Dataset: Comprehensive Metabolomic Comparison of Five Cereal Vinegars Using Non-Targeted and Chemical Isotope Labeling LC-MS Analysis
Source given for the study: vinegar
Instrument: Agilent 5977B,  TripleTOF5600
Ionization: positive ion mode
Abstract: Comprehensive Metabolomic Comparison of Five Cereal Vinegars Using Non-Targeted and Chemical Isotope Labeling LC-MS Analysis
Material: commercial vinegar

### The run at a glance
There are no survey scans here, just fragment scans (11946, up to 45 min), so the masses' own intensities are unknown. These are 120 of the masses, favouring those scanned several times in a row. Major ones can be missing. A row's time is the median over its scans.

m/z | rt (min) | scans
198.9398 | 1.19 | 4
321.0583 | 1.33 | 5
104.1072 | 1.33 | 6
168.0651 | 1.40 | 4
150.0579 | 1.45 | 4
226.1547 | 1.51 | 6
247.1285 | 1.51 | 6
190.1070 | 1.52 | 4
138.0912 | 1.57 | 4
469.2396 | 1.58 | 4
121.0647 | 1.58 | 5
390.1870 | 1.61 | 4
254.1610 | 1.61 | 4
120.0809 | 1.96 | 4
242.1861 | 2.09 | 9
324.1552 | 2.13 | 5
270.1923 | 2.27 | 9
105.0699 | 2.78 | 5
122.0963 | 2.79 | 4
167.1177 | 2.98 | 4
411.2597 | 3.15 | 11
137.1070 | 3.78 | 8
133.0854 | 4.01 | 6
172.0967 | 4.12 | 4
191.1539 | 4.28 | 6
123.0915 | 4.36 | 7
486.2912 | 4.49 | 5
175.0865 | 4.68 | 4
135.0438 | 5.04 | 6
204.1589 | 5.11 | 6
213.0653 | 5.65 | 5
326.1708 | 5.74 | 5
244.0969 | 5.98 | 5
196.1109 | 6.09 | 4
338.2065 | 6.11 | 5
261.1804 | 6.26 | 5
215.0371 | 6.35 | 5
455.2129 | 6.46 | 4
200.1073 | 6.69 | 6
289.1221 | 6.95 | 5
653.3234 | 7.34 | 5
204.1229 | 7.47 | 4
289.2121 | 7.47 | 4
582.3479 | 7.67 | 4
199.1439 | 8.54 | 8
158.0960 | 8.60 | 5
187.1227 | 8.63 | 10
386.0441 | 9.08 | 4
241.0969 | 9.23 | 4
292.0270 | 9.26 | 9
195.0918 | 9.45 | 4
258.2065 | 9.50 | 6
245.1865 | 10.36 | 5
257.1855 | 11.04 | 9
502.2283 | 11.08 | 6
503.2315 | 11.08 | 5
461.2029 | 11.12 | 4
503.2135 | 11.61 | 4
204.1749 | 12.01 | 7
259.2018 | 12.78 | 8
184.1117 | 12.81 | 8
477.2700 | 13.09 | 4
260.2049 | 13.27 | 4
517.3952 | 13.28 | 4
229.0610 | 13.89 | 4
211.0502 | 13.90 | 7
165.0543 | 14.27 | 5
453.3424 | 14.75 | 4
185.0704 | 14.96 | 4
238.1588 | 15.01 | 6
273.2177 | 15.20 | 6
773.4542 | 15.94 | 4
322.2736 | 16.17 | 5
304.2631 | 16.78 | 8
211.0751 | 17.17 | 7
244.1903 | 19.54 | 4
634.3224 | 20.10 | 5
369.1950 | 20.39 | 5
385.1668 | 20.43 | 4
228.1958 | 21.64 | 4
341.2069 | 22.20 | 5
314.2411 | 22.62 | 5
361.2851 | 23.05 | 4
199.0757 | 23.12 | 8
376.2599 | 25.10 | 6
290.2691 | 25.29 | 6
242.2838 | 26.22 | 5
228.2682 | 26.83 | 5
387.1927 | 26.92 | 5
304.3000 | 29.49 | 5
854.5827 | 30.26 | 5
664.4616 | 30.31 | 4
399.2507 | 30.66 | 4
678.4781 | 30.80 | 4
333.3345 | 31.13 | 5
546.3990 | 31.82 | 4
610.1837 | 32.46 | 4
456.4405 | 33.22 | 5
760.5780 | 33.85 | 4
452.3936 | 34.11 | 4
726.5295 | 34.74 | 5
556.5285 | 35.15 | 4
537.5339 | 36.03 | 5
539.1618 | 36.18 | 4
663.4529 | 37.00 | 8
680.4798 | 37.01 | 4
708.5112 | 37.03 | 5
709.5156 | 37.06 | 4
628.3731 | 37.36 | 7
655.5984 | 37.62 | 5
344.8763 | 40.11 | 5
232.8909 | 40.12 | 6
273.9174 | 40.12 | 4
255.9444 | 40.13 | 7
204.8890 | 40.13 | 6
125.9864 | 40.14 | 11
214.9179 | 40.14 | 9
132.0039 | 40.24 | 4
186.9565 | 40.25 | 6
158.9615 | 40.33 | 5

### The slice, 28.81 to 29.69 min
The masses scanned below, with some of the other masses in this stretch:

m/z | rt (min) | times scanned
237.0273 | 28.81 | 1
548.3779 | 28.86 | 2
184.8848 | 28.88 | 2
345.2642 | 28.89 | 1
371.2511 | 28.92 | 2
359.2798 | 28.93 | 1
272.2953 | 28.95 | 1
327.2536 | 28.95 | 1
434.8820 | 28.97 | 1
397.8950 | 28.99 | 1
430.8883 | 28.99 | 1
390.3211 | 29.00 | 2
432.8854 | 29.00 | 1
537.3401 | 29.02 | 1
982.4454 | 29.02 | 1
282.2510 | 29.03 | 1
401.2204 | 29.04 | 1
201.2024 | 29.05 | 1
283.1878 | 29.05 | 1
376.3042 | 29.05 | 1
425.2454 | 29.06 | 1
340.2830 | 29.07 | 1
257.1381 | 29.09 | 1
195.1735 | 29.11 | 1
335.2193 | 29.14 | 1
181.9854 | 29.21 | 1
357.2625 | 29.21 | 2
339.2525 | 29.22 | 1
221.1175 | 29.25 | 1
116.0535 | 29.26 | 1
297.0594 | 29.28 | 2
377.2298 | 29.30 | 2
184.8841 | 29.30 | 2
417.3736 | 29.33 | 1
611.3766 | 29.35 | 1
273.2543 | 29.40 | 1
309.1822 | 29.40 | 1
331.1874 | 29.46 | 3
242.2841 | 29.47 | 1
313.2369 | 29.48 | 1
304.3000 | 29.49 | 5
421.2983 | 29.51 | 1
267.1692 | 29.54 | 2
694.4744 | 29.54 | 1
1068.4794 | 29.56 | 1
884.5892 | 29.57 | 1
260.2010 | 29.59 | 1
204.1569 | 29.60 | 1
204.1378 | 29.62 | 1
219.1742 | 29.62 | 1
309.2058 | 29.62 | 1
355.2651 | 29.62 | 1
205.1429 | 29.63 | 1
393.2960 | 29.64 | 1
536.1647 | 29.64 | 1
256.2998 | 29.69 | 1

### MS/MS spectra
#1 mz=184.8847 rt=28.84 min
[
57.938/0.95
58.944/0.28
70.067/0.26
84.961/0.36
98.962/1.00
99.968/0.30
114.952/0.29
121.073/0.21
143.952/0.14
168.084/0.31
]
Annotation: Likely inorganic or metal-containing ion. (p = 0.80)

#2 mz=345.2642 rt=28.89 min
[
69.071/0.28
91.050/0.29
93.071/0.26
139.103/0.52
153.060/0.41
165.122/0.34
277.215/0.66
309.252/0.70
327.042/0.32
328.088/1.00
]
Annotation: Best ion formula, uncertain: C19H37O5+. A better scan would help confirm this. Much of the strong signal is not assigned to this ion.

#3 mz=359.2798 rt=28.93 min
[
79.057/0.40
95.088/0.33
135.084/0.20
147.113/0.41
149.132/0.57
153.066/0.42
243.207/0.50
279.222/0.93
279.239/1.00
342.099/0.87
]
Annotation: Best ion formula, uncertain: C20H39O5+. A better scan would help confirm this. Much of the strong signal is not assigned to this ion.

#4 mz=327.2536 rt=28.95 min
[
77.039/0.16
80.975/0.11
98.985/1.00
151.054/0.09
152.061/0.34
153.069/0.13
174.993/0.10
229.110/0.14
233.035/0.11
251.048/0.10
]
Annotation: Best ion formula, uncertain: C19H35O4+. The call may need more than this one scan.

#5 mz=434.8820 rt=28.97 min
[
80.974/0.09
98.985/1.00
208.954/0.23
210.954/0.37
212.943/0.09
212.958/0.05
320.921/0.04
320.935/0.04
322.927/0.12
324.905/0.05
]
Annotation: Likely inorganic or metal-containing ion. (p = 0.80)

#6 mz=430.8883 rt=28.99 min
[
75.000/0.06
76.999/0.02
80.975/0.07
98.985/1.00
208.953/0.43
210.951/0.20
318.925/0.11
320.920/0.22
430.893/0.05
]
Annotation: Likely inorganic or metal-containing ion. (p = 0.80)

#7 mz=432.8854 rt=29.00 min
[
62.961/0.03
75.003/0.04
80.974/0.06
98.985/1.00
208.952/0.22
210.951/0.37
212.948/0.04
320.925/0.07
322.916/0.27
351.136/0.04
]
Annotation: Likely inorganic or metal-containing ion. (p = 0.80)

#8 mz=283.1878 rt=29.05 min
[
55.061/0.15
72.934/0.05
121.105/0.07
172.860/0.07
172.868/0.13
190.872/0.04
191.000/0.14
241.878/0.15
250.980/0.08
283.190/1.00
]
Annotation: Best ion formula, uncertain: C14H28NaO4+. Another ion of the same compound would help confirm this.

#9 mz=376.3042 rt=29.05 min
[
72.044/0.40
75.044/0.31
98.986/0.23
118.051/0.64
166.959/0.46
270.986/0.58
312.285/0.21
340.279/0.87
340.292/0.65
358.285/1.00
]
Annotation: Small ions: 75.044 C3H7O2+, 72.044 C3H6NO+.

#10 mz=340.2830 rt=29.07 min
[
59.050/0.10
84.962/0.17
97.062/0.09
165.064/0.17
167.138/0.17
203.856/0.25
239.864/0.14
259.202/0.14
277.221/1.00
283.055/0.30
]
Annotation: Best ion formula, uncertain: C20H38NO3+. Much of the strong signal is not assigned to this ion.

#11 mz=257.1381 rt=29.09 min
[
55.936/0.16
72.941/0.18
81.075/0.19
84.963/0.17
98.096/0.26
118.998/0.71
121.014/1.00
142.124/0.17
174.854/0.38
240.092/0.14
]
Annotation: Small ions: 98.096 C6H12N+.

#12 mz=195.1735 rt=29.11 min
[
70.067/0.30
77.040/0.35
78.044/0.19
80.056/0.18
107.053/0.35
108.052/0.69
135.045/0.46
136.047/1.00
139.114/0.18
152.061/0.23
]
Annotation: Unassigned.

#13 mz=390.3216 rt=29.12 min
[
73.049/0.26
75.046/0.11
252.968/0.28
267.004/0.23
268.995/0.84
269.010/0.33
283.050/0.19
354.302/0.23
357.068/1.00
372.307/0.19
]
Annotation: Mass differences fit 2 H2O to 354.302.

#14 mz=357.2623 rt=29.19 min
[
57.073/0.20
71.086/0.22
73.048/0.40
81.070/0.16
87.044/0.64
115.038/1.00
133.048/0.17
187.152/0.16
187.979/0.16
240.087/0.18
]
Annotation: Best ion formula, uncertain: C20H37O5+. (p = 0.62).
Assigned peaks:
- m/z 115.038 C5H7O3+
- m/z 87.044 C4H7O2+
- m/z 81.070 C6H9+
- m/z 71.086 C5H11+

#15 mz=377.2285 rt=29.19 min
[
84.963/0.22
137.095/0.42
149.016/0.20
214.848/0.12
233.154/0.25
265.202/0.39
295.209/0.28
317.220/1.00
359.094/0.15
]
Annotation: Ranked ion formulas (unconfirmed): C17H33N2O7+ 0.09.

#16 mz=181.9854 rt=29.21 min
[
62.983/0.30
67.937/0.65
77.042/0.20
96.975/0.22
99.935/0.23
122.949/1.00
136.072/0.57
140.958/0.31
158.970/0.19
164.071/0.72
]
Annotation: No confident match or formula.

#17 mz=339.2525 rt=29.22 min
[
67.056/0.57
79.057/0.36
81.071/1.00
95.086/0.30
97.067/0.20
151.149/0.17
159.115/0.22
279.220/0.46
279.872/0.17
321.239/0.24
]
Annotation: Best ion formula, uncertain: C20H35O4+. Another ion of the same compound would help confirm this. Much of the strong signal is not assigned to this ion.

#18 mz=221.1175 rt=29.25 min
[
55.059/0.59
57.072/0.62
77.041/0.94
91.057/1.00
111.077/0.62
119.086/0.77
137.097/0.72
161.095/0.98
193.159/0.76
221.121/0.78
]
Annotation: Small ions: 119.086 C9H11+.

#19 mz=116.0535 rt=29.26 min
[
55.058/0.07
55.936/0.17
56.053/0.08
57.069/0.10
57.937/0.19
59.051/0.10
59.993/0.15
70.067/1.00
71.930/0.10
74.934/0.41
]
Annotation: Best ion formula, uncertain: C5H10NS+. The call may need more than this one scan. Much of the strong signal is not assigned to this ion.

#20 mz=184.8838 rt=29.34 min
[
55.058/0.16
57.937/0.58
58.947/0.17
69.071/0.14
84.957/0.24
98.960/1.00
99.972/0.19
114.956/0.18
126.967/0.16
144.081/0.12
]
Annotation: Likely inorganic or metal-containing ion. (p = 0.80)

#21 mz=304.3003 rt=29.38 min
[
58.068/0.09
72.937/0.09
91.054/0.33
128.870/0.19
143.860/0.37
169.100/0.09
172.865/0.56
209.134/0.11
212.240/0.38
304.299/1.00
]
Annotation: Best ion formula, uncertain: C21H38N+. Much of the strong signal is not assigned to this ion.

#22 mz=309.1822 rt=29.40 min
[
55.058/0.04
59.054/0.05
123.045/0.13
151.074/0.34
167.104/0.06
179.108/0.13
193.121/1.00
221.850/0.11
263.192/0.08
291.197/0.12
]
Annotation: Best ion formula, uncertain: C16H25N2O4+. A better scan would help confirm this.

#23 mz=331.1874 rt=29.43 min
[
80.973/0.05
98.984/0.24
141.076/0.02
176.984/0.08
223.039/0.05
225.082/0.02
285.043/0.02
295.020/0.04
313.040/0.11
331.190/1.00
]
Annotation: Composition C18H28NaO4+; not identified further. Another ion of the same compound would help confirm this.

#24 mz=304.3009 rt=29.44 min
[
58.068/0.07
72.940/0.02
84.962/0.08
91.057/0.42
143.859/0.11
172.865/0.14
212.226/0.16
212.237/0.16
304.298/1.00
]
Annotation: Composition C21H38N+; not identified further.

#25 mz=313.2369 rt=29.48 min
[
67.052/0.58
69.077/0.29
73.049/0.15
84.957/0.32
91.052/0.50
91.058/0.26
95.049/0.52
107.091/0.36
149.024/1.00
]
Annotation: C18H33O4+; most likely C18H32O4 as [M+H]+. No structure assigned.

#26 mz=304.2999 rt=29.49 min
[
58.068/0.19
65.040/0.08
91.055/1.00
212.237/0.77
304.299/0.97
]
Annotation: Tentatively Benzododecinium, CCCCCCCCCCCC[N+](C)(C)Cc1ccccc1 or a related isomer (C21H38N, [M]+). (p = 0.56). Class: Benzene and substituted derivatives.
Assigned peaks:
- m/z 304.299 precursor
- m/z 212.237 C14H30N+ loss of C7H8
- m/z 91.055 C7H7+

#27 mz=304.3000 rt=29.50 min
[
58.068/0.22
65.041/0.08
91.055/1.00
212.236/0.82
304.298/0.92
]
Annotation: Tentatively Benzododecinium, CCCCCCCCCCCC[N+](C)(C)Cc1ccccc1 or a related isomer (C21H38N, [M]+). (p = 0.56). Class: Benzene and substituted derivatives.
Assigned peaks:
- m/z 304.298 precursor
- m/z 212.236 C14H30N+ loss of C7H8
- m/z 91.055 C7H7+

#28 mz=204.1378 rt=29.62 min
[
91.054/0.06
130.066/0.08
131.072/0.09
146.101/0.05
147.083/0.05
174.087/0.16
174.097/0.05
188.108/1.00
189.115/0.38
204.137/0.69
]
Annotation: Ranked ion formulas (unconfirmed): C13H18NO+ 0.82. The first would be C13H17NO as [M+H]+. Under C13H18NO+: peaks explained: 188.108 C12H14NO+, 130.066 C9H8N+, 91.054 C7H7+.

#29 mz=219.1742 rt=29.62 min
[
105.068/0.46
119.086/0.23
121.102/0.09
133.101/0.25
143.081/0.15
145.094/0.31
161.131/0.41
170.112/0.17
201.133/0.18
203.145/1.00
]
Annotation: Composition C15H23O+; not identified further. A better scan would help confirm this. Much of the strong signal is not assigned to this ion.

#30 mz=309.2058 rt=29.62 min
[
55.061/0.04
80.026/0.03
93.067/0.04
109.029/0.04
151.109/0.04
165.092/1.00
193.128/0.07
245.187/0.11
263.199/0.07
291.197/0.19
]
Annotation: C18H29O4+; most likely C18H28O4 as [M+H]+. No structure assigned. (p = 0.81).
Assigned peaks:
- m/z 291.197 C18H27O3+ loss of H2O
- m/z 165.092 C10H13O2+ loss of C8H16O2

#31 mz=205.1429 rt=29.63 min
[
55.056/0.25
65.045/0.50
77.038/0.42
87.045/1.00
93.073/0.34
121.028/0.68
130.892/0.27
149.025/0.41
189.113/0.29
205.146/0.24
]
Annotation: Best ion formula, uncertain: C10H21O4+. Much of the strong signal is not assigned to this ion.

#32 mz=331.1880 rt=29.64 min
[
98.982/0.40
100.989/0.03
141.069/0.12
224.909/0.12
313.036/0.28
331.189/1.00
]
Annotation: Composition C18H28NaO4+; not identified further. Another ion of the same compound would help confirm this.

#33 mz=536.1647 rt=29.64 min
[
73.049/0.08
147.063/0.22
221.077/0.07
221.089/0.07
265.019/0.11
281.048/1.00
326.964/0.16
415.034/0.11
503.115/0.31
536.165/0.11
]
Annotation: Likely siloxane background ion. (p = 0.95)

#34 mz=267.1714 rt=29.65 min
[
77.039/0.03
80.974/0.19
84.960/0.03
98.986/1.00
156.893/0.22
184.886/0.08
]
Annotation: Composition C12H28O4P+; not identified further. A better scan would help confirm this. Much of the strong signal is not assigned to this ion.

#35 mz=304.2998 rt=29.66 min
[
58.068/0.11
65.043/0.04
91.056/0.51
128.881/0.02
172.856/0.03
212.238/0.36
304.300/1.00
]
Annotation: Tentatively Benzododecinium, CCCCCCCCCCCC[N+](C)(C)Cc1ccccc1 or a related isomer (C21H38N, [M]+). (p = 0.56). Class: Benzene and substituted derivatives.
Assigned peaks:
- m/z 304.300 precursor
- m/z 212.238 C14H30N+ loss of C7H8
- m/z 91.056 C7H7+

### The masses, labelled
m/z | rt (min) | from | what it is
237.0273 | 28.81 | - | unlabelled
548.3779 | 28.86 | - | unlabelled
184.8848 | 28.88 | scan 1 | probably an inorganic or metal-containing ion
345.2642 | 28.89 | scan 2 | tentatively C19H37O5+ (the spectrum may be mixed)
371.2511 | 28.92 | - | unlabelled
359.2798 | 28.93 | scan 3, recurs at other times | tentatively C20H39O5+ (the spectrum may be mixed) (perhaps background, or a peak's tail)
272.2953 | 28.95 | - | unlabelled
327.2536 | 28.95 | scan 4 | tentatively C19H35O4+
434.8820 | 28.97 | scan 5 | probably an inorganic or metal-containing ion
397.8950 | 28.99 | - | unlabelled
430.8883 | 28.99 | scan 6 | probably an inorganic or metal-containing ion
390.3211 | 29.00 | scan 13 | unlabelled
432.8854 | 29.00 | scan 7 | probably an inorganic or metal-containing ion
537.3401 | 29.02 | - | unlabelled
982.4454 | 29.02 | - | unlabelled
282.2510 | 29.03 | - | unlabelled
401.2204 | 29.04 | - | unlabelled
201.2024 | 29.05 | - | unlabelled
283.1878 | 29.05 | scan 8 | tentatively C14H28NaO4+
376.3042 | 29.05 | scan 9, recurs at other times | unlabelled (perhaps background, or a peak's tail)
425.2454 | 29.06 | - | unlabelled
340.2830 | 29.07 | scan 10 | tentatively C20H38NO3+ (the spectrum may be mixed)
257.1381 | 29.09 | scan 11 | unlabelled
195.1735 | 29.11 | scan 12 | unlabelled
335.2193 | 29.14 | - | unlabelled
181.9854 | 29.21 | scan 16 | unlabelled
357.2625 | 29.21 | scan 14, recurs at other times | tentatively C20H37O5+ (perhaps background, or a peak's tail)
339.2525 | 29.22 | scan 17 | tentatively C20H35O4+ (the spectrum may be mixed)
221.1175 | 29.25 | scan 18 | unlabelled
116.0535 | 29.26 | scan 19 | tentatively C5H10NS+ (the spectrum may be mixed)
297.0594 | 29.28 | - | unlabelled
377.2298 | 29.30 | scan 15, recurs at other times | unlabelled (perhaps background, or a peak's tail)
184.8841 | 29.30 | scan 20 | probably an inorganic or metal-containing ion
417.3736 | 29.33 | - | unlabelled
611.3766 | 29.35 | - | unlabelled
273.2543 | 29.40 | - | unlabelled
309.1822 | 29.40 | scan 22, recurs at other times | tentatively C16H25N2O4+ (perhaps background, or a peak's tail)
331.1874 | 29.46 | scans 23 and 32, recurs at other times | probably C18H28NaO4+ (perhaps background, or a peak's tail)
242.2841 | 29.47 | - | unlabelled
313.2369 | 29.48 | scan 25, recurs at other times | probably C18H32O4 [M+H]+ (perhaps background, or a peak's tail)
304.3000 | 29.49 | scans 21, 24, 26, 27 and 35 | tentatively Benzododecinium or an isomer, C21H38N [M]+, usually a lab contaminant
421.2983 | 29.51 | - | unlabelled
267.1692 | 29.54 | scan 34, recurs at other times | probably C12H28O4P+ (the spectrum may be mixed) (perhaps background, or a peak's tail)
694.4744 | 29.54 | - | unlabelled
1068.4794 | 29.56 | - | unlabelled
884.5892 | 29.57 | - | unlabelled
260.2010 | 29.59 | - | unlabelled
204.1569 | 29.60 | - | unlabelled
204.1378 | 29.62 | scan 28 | unlabelled
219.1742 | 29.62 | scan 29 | probably C15H23O+ (the spectrum may be mixed)
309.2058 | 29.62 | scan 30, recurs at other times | probably C18H28O4 [M+H]+ (perhaps background, or a peak's tail)
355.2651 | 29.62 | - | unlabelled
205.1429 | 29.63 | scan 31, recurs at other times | tentatively C10H21O4+ (the spectrum may be mixed) (perhaps background, or a peak's tail)
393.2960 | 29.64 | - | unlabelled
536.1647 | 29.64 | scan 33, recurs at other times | probably a siloxane background ion (perhaps background, or a peak's tail)
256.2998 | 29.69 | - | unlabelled